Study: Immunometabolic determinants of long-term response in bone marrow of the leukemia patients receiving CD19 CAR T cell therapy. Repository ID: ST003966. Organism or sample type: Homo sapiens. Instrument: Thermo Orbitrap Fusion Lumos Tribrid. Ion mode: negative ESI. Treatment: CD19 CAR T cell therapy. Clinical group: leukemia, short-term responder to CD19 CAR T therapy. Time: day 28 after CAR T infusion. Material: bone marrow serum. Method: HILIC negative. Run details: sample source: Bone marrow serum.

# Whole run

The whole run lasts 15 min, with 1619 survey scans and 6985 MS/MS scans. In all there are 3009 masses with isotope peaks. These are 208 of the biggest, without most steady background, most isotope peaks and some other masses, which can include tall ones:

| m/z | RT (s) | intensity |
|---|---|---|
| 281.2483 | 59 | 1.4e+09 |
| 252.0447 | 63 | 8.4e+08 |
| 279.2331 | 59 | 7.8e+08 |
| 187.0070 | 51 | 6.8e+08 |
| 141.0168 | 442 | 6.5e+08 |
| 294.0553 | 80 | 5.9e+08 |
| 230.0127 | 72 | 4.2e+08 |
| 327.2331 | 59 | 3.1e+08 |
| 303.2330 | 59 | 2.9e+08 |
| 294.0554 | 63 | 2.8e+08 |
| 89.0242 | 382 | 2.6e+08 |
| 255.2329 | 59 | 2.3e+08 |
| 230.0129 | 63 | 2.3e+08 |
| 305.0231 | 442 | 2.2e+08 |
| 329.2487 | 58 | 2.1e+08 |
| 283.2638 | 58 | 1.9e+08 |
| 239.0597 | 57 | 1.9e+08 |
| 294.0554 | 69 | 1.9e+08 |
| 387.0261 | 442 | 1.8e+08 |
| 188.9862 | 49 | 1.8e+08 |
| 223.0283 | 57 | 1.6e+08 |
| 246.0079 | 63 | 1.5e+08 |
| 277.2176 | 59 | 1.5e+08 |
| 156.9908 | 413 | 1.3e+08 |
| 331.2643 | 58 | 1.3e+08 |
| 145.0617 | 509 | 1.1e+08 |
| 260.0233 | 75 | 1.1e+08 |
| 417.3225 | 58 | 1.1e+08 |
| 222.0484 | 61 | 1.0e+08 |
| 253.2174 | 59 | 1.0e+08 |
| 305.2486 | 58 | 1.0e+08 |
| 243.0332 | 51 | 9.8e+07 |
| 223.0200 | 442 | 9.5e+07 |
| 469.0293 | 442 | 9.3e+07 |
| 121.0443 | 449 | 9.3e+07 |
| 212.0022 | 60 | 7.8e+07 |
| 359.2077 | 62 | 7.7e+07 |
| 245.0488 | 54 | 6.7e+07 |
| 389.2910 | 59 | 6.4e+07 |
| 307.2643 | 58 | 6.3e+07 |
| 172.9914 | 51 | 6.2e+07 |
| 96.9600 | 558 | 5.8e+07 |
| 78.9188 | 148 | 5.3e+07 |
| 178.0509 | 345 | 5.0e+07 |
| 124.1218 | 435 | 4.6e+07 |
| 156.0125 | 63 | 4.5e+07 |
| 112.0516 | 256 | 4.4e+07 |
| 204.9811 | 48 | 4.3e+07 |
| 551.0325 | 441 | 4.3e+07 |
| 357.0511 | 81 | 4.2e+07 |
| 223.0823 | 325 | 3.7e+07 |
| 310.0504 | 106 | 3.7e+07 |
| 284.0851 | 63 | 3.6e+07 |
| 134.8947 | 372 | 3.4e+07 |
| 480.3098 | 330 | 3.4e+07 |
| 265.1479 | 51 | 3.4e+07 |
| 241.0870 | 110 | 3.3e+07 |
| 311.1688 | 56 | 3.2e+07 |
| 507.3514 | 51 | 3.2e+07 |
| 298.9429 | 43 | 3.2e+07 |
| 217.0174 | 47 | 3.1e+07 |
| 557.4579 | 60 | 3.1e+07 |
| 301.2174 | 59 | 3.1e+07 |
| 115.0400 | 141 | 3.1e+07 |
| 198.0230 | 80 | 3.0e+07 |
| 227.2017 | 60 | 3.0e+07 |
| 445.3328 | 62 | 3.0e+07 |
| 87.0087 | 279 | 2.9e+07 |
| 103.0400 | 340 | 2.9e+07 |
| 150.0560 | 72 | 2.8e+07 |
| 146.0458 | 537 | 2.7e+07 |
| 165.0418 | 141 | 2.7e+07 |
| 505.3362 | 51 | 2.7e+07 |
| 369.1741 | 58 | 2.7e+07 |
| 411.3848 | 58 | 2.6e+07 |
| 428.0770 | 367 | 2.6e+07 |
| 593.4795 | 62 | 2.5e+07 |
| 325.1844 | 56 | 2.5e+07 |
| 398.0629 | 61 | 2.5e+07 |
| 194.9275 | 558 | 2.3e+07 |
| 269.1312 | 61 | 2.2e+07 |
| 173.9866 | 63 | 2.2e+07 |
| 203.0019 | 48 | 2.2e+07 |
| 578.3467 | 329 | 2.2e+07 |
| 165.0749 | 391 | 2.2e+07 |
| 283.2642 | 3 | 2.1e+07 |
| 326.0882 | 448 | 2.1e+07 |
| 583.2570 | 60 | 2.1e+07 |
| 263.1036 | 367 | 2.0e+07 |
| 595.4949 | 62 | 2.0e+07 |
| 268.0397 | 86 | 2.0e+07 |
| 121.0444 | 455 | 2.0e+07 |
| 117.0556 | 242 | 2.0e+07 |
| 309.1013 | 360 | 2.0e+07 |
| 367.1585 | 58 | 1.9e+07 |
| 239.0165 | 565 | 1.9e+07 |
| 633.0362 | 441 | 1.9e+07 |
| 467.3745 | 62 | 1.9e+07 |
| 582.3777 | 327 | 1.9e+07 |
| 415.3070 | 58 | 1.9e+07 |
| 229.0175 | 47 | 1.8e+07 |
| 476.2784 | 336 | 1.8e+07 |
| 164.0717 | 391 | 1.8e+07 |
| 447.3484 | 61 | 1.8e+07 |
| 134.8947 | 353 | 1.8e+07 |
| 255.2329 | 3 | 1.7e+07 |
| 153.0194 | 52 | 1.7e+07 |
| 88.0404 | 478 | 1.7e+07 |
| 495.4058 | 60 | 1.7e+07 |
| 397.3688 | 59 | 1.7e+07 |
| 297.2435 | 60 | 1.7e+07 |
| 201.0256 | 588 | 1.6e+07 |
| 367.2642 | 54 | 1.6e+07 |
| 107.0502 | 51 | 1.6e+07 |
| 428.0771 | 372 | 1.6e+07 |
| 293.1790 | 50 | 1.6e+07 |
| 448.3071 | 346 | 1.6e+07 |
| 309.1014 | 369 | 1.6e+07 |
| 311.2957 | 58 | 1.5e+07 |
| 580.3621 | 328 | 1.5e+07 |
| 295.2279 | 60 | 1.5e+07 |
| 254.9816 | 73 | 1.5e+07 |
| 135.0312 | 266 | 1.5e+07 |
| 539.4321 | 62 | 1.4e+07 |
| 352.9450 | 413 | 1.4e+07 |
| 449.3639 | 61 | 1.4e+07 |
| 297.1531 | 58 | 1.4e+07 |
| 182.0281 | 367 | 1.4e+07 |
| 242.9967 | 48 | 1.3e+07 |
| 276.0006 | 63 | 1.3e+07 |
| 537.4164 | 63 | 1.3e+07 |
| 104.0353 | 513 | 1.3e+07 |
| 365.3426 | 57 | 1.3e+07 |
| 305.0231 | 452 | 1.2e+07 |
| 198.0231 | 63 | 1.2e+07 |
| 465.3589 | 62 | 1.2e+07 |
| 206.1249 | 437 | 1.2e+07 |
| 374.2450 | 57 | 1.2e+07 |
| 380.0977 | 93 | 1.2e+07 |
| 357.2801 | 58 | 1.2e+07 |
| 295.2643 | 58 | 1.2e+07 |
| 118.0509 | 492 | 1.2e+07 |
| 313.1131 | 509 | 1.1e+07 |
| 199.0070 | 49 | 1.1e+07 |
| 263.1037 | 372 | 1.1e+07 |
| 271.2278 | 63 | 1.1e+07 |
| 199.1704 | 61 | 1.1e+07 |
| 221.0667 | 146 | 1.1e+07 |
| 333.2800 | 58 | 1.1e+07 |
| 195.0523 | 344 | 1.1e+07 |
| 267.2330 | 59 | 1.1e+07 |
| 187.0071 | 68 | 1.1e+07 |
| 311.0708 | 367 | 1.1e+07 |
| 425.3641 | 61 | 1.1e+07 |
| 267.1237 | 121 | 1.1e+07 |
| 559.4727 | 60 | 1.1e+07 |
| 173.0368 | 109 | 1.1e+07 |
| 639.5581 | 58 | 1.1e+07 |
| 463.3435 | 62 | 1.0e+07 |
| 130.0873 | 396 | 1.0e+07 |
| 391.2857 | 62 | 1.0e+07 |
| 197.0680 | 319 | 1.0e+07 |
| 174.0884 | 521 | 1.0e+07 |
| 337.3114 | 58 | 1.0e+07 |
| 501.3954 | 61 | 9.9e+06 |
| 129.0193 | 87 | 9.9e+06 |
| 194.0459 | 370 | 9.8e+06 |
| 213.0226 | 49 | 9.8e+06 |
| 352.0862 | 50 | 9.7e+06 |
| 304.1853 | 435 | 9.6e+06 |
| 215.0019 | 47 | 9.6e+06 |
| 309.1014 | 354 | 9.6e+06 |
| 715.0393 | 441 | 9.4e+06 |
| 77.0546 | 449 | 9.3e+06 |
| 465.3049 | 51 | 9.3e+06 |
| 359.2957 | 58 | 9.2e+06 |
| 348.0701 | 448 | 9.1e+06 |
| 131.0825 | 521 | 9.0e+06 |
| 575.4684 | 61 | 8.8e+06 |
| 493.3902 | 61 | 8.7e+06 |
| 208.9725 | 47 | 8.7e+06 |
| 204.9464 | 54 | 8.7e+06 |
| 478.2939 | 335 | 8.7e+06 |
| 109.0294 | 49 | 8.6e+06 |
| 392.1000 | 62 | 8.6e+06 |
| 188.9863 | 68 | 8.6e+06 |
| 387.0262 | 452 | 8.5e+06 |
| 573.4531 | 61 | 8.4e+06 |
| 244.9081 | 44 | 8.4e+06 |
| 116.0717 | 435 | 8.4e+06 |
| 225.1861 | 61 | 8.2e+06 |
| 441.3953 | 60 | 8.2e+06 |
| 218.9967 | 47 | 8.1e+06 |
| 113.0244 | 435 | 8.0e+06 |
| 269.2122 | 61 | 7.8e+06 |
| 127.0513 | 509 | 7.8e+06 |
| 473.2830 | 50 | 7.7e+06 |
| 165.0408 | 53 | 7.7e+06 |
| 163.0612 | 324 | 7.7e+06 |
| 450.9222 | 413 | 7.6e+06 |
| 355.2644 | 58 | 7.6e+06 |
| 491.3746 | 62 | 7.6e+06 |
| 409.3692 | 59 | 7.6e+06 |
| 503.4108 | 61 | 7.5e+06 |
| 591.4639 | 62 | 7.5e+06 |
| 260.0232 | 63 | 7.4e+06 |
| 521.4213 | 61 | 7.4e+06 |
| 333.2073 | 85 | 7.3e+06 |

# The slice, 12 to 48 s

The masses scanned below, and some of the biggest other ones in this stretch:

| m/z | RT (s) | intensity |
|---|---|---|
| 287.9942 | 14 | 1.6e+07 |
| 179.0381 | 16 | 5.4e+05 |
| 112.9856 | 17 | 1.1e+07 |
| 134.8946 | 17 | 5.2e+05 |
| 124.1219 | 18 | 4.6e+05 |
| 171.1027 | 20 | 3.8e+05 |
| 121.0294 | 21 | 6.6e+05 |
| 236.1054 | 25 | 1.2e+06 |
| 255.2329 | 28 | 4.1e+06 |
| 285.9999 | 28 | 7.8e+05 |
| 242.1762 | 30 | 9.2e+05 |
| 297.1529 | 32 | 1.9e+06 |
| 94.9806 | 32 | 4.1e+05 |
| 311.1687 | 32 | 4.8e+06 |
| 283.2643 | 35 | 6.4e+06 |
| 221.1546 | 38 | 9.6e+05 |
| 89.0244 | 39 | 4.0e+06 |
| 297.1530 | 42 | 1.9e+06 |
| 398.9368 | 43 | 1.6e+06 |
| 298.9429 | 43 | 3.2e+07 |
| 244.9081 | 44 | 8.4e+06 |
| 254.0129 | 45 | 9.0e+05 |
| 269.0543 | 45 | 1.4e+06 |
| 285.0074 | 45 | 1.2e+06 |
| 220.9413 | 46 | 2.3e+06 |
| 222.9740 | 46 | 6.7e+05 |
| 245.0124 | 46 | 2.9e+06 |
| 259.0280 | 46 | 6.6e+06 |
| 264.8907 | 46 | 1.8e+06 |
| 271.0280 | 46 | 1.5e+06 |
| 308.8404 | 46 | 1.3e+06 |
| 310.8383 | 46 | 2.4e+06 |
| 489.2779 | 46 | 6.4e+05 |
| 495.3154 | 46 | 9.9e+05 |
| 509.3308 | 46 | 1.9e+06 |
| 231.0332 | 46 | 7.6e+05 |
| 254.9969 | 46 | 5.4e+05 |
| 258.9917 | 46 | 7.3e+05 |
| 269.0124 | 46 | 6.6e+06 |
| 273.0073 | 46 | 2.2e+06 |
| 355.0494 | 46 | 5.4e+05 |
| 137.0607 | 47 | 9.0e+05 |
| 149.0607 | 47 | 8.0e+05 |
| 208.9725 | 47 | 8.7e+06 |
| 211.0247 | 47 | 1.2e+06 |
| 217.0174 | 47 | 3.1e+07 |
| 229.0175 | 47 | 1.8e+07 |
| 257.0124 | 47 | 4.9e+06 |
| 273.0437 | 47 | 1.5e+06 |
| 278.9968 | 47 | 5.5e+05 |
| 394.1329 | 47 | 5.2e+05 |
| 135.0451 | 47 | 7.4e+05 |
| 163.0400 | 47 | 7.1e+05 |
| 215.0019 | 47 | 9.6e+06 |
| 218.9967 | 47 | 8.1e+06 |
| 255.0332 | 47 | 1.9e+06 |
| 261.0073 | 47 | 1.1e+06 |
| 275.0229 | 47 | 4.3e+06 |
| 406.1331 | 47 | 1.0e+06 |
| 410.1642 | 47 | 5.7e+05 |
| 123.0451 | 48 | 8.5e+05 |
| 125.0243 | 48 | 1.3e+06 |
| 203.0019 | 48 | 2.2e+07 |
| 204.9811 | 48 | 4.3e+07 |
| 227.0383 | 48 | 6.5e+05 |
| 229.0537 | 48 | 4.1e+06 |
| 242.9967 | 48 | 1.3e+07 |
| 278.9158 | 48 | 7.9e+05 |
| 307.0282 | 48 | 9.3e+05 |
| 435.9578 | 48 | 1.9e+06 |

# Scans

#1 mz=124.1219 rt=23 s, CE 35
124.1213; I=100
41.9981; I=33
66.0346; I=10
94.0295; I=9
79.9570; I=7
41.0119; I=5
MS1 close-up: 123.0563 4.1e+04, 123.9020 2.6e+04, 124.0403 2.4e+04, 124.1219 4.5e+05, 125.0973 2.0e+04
Unknown.

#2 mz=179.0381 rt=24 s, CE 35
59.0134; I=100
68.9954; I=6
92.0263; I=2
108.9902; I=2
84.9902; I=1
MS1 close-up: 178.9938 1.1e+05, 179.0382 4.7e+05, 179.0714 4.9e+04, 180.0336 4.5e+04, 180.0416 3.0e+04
Best ion formula, uncertain: C6H11O4S-.
Peak assignments: 59.0134: C2H3O2-

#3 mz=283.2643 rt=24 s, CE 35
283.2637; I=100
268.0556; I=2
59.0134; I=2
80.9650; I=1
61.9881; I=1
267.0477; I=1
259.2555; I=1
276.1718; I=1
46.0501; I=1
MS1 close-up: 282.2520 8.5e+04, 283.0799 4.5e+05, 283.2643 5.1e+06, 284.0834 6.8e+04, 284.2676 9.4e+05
Best ion formula, uncertain: C18H35O2-.

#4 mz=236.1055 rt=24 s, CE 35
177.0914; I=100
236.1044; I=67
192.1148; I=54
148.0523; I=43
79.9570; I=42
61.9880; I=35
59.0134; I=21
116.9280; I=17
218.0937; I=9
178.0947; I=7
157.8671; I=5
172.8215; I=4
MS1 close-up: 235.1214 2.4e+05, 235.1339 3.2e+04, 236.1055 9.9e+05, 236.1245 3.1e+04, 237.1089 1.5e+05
Mass differences fit CO2 to 192.1148. Fragments with one fitting formula: 59.0134 C2H3O2-. Candidate ion formulas, none certain: C9H19NO4P- 0.22.

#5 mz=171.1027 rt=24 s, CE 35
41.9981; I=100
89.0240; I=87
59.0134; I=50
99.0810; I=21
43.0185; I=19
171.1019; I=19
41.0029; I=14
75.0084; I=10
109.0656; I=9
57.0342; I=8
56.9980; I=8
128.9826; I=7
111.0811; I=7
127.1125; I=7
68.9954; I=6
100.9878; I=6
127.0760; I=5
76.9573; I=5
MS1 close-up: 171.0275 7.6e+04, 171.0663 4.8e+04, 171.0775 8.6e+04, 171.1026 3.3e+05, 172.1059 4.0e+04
Composition C9H15O3-; not identified further.
Peak assignments: 171.1019: C9H15O3- (precursor); 127.1125: C8H15O-; 127.0760: C7H11O2-; 111.0811: C7H11O-; 109.0656: C7H9O-; 99.0810: C6H11O-; 89.0240: C3H5O3-; 75.0084: C2H3O3-; 59.0134: C2H3O2-; 57.0342: C3H5O-; 56.9980: C2HO2-; 43.0185: C2H3O-; 41.0029: C2HO-

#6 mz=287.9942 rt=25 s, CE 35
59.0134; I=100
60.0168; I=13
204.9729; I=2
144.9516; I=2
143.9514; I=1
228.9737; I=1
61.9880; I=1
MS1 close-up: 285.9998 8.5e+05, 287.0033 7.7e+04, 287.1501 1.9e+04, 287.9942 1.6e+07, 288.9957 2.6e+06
Fragments with one fitting formula: 59.0134 C2H3O2-. Candidate ion formulas, none certain: C8H8N3O5P2- 0.28.

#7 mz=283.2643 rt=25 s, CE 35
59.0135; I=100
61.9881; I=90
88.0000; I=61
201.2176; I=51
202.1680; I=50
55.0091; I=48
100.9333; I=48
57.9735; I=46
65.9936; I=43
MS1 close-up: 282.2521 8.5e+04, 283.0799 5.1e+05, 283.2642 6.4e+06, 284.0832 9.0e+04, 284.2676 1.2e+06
Composition C18H35O2-; not identified further. Some main peaks are unassigned, so the spectrum may be mixed.

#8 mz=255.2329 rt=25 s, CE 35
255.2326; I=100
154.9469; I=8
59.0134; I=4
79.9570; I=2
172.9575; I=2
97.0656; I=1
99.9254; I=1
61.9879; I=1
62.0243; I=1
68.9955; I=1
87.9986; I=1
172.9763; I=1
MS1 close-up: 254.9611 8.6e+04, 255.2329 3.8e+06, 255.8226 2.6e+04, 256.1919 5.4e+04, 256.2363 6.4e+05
Composition C16H31O2-; not identified further.

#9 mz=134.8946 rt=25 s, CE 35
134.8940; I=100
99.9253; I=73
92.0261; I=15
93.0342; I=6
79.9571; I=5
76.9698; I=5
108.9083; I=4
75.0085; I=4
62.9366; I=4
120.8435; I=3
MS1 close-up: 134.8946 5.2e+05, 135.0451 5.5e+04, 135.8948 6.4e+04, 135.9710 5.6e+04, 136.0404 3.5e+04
No confident match or formula.

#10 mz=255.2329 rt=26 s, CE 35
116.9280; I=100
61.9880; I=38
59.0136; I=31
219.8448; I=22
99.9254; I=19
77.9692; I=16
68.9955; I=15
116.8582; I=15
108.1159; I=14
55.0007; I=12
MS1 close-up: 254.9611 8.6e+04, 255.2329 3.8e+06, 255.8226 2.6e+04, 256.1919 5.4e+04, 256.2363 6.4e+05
Best ion formula, uncertain: C16H31O2-. Some main peaks are unassigned, so the spectrum may be mixed.

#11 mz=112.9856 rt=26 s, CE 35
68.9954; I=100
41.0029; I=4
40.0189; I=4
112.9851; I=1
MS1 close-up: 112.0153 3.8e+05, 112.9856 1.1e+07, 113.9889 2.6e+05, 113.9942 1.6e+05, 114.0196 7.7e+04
[M-H]- of C2HF3O2; a weak lead is Trifluoroacetic acid, O=C(O)C(F)(F)F or something close to it. Likely class: Carboxylic acids and derivatives.
Structure candidates for C2HF3O2 [M-H]-, most likely first: Trifluoroacetic acid, O=C(O)C(F)(F)F, p=49%; none of these, p=51%
Peak assignments: 112.9851: C2F3O2- (precursor); 68.9954: CF3-

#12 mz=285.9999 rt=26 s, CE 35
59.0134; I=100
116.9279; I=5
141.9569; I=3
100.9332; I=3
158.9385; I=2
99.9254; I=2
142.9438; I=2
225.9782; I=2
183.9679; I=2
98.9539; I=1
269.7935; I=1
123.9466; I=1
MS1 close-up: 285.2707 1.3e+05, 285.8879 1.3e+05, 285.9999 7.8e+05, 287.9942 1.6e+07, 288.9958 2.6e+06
Fragments with one fitting formula: 59.0134 C2H3O2-. Candidate ion formulas, none certain: C5H10N3O7P2- 0.10; C7H10Cl2N3O5- 0.09.

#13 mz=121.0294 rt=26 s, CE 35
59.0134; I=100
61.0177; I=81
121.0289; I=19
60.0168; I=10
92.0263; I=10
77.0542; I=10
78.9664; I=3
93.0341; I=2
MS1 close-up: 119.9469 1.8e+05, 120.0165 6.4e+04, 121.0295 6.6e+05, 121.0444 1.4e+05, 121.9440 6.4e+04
C7H5O2-; most likely C7H6O2 as [M-H]-. No structure assigned.

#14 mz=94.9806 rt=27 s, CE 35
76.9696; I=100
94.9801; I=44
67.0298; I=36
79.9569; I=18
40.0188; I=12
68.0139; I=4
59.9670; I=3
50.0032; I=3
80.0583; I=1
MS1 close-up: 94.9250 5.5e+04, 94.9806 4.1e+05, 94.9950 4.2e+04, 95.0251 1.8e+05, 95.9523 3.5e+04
Likely inorganic or metal-containing ion.

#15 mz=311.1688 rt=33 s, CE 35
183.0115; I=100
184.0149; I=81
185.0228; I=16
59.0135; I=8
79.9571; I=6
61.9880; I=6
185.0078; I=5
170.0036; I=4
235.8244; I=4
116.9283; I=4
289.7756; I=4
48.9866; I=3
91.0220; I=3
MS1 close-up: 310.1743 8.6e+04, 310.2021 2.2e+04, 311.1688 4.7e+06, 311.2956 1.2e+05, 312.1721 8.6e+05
C17H27O3S-; most likely C17H28O3S as [M-H]-. No structure assigned.
Structure candidates for C17H28O3S [M-H]-, most likely first: 4-undecan-3-ylbenzenesulfonic acid, CCCCCCCCC(CC)c1ccc(S(=O)(=O)O)cc1, p=8%; 4-undecylbenzenesulfonic acid, CCCCCCCCCCCc1ccc(S(=O)(=O)O)cc1, p=6%; C11-LAS, CCCCCCC(CCCC)c1ccc(S(=O)(=O)O)cc1, p=4%; 4-undecan-2-ylbenzenesulfonic acid, CCCCCCCCCC(C)c1ccc(S(=O)(=O)O)cc1, p=4%; 4-undecan-4-ylbenzenesulfonic acid, CCCCCCCC(CCC)c1ccc(S(=O)(=O)O)cc1 (in silico), p=3%; none of these, p=75%
Peak assignments: 183.0115: C8H7O3S-; 59.0135: C2H3O2-

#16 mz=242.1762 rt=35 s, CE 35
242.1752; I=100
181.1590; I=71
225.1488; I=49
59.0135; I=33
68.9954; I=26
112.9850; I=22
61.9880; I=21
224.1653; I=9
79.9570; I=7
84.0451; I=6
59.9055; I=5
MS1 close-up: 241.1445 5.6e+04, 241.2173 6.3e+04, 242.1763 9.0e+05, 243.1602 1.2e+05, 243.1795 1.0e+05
Composition C13H24NO3-; not identified further.
Peak assignments: 242.1752: C13H24NO3- (precursor); 225.1488: C13H21O3-; 224.1653: C13H22NO2-; 181.1590: C12H21O-; 84.0451: C4H6NO-; 59.0135: C2H3O2-

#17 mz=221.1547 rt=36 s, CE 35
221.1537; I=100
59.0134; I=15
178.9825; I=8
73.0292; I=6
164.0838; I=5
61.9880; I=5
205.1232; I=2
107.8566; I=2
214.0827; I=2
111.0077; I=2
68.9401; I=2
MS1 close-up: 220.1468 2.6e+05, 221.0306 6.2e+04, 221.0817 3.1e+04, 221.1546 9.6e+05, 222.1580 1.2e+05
Composition C14H21O2-; not identified further. Likely class: Benzene and substituted derivatives.
Peak assignments: 221.1537: C14H21O2- (precursor); 205.1232: C13H17O2-; 164.0838: C10H12O2-•; 73.0292: C3H5O2-; 59.0134: C2H3O2-

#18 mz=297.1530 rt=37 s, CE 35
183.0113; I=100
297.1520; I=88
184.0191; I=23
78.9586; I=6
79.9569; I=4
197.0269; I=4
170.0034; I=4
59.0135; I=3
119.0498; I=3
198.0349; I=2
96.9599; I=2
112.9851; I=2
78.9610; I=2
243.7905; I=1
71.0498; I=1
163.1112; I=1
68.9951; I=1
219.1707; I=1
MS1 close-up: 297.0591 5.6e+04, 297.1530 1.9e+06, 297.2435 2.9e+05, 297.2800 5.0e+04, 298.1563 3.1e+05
C16H25O3S-; most likely C16H26O3S as [M-H]-. No structure assigned. Likely class: Benzene and substituted derivatives.
Structure candidates for C16H26O3S [M-H]-, most likely first: 4-decan-3-ylbenzenesulfonic acid, CCCCCCCC(CC)c1ccc(S(=O)(=O)O)cc1, p=12%; 4-decan-2-ylbenzenesulfonic acid, CCCCCCCCC(C)c1ccc(S(=O)(=O)O)cc1, p=7%; 4-decylbenzenesulfonic acid, CCCCCCCCCCc1ccc(S(=O)(=O)O)cc1, p=5%; 4-decan-5-ylbenzenesulfonic acid, CCCCCC(CCCC)c1ccc(S(=O)(=O)O)cc1, p=4%; C10-LAS, CCCCCCC(CCC)c1ccc(S(=O)(=O)O)cc1, p=4%; none of these, p=68%
Peak assignments: 297.1520: C16H25O3S- (precursor); 184.0191: C8H8O3S-•; 183.0113: C8H7O3S-

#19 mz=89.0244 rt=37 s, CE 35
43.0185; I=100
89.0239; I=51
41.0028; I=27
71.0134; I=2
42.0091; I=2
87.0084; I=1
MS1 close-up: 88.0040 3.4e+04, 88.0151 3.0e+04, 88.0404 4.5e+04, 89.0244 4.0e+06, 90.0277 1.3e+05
Composition C3H5O3-; not identified further.
Peak assignments: 89.0239: C3H5O3- (precursor); 43.0185: C2H3O-; 41.0028: C2HO-

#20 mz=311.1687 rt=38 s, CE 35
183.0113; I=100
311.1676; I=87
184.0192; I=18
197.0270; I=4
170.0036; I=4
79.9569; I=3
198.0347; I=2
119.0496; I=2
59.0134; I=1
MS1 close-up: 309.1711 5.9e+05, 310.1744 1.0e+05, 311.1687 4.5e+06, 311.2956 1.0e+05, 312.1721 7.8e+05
C17H27O3S-; most likely C17H28O3S as [M-H]-. No structure assigned.
Structure candidates for C17H28O3S [M-H]-, most likely first: 4-undecan-3-ylbenzenesulfonic acid, CCCCCCCCC(CC)c1ccc(S(=O)(=O)O)cc1, p=13%; 4-undecan-6-ylbenzenesulfonic acid, CCCCCC(CCCCC)c1ccc(S(=O)(=O)O)cc1, p=11%; C11-LAS, CCCCCCC(CCCC)c1ccc(S(=O)(=O)O)cc1, p=7%; 4-undecan-2-ylbenzenesulfonic acid, CCCCCCCCCC(C)c1ccc(S(=O)(=O)O)cc1, p=7%; none of these, p=62%
Peak assignments: 311.1676: C17H27O3S- (precursor); 197.0270: C9H9O3S-; 184.0192: C8H8O3S-•; 183.0113: C8H7O3S-

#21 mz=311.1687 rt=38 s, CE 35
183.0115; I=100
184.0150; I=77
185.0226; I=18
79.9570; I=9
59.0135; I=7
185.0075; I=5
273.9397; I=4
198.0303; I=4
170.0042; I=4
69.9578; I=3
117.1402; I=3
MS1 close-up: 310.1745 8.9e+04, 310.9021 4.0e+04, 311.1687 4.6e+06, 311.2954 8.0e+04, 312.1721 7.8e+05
C17H27O3S-; most likely C17H28O3S as [M-H]-. No structure assigned.
Structure candidates for C17H28O3S [M-H]-, most likely first: 4-undecan-3-ylbenzenesulfonic acid, CCCCCCCCC(CC)c1ccc(S(=O)(=O)O)cc1, p=8%; 4-undecylbenzenesulfonic acid, CCCCCCCCCCCc1ccc(S(=O)(=O)O)cc1, p=6%; C11-LAS, CCCCCCC(CCCC)c1ccc(S(=O)(=O)O)cc1, p=4%; 4-undecan-2-ylbenzenesulfonic acid, CCCCCCCCCC(C)c1ccc(S(=O)(=O)O)cc1, p=4%; 4-undecan-4-ylbenzenesulfonic acid, CCCCCCCC(CCC)c1ccc(S(=O)(=O)O)cc1 (in silico), p=3%; none of these, p=75%
Peak assignments: 183.0115: C8H7O3S-; 59.0135: C2H3O2-

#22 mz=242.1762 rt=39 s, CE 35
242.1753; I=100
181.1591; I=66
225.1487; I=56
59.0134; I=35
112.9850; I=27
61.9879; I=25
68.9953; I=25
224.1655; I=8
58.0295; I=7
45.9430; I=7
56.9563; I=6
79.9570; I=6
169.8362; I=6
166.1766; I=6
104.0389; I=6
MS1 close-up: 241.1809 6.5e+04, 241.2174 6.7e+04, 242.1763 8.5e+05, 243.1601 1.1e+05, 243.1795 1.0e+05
Composition C13H24NO3-; not identified further.
Peak assignments: 242.1753: C13H24NO3- (precursor); 225.1487: C13H21O3-; 181.1591: C12H21O-; 59.0134: C2H3O2-; 58.0295: C2H4NO-

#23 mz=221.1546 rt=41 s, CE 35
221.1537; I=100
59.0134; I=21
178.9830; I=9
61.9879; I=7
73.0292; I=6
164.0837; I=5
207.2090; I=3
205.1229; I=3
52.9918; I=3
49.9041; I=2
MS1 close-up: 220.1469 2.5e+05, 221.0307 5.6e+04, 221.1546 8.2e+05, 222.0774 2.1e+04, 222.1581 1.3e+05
Composition C14H21O2-; not identified further.
Peak assignments: 221.1537: C14H21O2- (precursor); 205.1229: C13H17O2-; 164.0837: C10H12O2-•; 73.0292: C3H5O2-; 59.0134: C2H3O2-

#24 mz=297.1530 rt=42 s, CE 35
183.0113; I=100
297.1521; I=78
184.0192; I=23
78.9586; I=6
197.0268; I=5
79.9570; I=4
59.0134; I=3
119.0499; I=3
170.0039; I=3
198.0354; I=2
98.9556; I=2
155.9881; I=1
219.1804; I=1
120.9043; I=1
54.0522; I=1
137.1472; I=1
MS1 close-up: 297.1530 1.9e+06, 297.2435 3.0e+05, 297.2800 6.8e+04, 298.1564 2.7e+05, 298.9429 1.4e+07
C16H25O3S-; most likely C16H26O3S as [M-H]-. No structure assigned.
Structure candidates for C16H26O3S [M-H]-, most likely first: 4-decan-3-ylbenzenesulfonic acid, CCCCCCCC(CC)c1ccc(S(=O)(=O)O)cc1, p=12%; 4-decan-2-ylbenzenesulfonic acid, CCCCCCCCC(C)c1ccc(S(=O)(=O)O)cc1, p=7%; 4-decylbenzenesulfonic acid, CCCCCCCCCCc1ccc(S(=O)(=O)O)cc1, p=5%; 4-decan-5-ylbenzenesulfonic acid, CCCCCC(CCCC)c1ccc(S(=O)(=O)O)cc1, p=4%; C10-LAS, CCCCCCC(CCC)c1ccc(S(=O)(=O)O)cc1, p=4%; none of these, p=68%
Peak assignments: 297.1521: C16H25O3S- (precursor); 197.0268: C9H9O3S-; 184.0192: C8H8O3S-•; 183.0113: C8H7O3S-

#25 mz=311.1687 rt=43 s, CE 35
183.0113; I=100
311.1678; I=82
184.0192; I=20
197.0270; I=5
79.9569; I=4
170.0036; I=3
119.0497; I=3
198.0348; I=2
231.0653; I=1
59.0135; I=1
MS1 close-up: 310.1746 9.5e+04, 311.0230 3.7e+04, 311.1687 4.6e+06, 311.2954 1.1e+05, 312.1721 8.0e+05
C17H27O3S-; most likely C17H28O3S as [M-H]-. No structure assigned. Likely class: Benzene and substituted derivatives.
Structure candidates for C17H28O3S [M-H]-, most likely first: 4-undecan-3-ylbenzenesulfonic acid, CCCCCCCCC(CC)c1ccc(S(=O)(=O)O)cc1, p=13%; 4-undecan-6-ylbenzenesulfonic acid, CCCCCC(CCCCC)c1ccc(S(=O)(=O)O)cc1, p=11%; C11-LAS, CCCCCCC(CCCC)c1ccc(S(=O)(=O)O)cc1, p=7%; 4-undecan-2-ylbenzenesulfonic acid, CCCCCCCCCC(C)c1ccc(S(=O)(=O)O)cc1, p=7%; none of these, p=62%
Peak assignments: 311.1678: C17H27O3S- (precursor); 197.0270: C9H9O3S-; 184.0192: C8H8O3S-•; 183.0113: C8H7O3S-

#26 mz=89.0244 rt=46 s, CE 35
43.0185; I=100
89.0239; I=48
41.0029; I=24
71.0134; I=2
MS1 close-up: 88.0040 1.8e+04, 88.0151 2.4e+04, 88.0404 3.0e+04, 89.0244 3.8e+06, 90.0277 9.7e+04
Composition C3H5O3-; not identified further.
Peak assignments: 89.0239: C3H5O3- (precursor); 43.0185: C2H3O-; 41.0029: C2HO-

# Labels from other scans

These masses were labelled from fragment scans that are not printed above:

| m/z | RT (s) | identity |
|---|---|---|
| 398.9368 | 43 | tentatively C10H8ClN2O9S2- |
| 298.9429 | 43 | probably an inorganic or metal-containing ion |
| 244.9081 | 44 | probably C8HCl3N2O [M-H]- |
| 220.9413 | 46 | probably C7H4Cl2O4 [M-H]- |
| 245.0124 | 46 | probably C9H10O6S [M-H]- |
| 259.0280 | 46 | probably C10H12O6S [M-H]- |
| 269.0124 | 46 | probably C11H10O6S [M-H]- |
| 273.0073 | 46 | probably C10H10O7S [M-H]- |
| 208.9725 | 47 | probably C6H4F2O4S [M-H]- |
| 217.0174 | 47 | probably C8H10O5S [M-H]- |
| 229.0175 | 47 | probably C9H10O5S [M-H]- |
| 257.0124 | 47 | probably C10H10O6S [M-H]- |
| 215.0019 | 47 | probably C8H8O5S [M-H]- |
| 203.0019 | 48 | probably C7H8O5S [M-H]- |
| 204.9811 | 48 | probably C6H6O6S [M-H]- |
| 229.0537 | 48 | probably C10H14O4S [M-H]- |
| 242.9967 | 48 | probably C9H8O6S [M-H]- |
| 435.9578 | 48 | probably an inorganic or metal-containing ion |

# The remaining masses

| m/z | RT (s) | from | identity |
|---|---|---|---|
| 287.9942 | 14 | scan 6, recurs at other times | not assigned (perhaps background, or a peak's tail) |
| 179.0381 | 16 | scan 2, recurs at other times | tentatively C6H11O4S- (perhaps background, or a peak's tail) |
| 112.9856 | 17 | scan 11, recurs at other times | tentatively Trifluoroacetic acid or an isomer, C2HF3O2 [M-H]-, usually a lab contaminant (perhaps background, or a peak's tail) |
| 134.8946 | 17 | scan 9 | not assigned |
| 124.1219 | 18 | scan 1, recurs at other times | not assigned (perhaps background, or a peak's tail) |
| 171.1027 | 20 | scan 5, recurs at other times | C9H15O3- (perhaps background, or a peak's tail) |
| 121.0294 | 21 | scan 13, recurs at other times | probably C7H6O2 [M-H]- (perhaps background, or a peak's tail) |
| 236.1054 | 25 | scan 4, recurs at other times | not assigned (perhaps background, or a peak's tail) |
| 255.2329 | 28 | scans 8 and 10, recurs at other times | probably C16H31O2- (perhaps background, or a peak's tail) |
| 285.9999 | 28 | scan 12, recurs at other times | not assigned (perhaps background, or a peak's tail) |
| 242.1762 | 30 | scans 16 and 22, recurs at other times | C13H24NO3- (perhaps background, or a peak's tail) |
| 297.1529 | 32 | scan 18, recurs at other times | probably C16H26O3S [M-H]- (perhaps background, or a peak's tail) |
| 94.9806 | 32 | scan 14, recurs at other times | probably an inorganic or metal-containing ion (perhaps background, or a peak's tail) |
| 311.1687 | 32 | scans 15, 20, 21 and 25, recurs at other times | probably C17H28O3S [M-H]- (perhaps background, or a peak's tail) |
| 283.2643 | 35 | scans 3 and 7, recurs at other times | tentatively C18H35O2- (perhaps background, or a peak's tail) |
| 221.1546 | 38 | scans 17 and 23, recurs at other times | C14H21O2- (perhaps background, or a peak's tail) |
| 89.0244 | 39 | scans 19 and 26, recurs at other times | C3H5O3- (perhaps background, or a peak's tail) |
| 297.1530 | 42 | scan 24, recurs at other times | probably C16H26O3S [M-H]- (perhaps background, or a peak's tail) |
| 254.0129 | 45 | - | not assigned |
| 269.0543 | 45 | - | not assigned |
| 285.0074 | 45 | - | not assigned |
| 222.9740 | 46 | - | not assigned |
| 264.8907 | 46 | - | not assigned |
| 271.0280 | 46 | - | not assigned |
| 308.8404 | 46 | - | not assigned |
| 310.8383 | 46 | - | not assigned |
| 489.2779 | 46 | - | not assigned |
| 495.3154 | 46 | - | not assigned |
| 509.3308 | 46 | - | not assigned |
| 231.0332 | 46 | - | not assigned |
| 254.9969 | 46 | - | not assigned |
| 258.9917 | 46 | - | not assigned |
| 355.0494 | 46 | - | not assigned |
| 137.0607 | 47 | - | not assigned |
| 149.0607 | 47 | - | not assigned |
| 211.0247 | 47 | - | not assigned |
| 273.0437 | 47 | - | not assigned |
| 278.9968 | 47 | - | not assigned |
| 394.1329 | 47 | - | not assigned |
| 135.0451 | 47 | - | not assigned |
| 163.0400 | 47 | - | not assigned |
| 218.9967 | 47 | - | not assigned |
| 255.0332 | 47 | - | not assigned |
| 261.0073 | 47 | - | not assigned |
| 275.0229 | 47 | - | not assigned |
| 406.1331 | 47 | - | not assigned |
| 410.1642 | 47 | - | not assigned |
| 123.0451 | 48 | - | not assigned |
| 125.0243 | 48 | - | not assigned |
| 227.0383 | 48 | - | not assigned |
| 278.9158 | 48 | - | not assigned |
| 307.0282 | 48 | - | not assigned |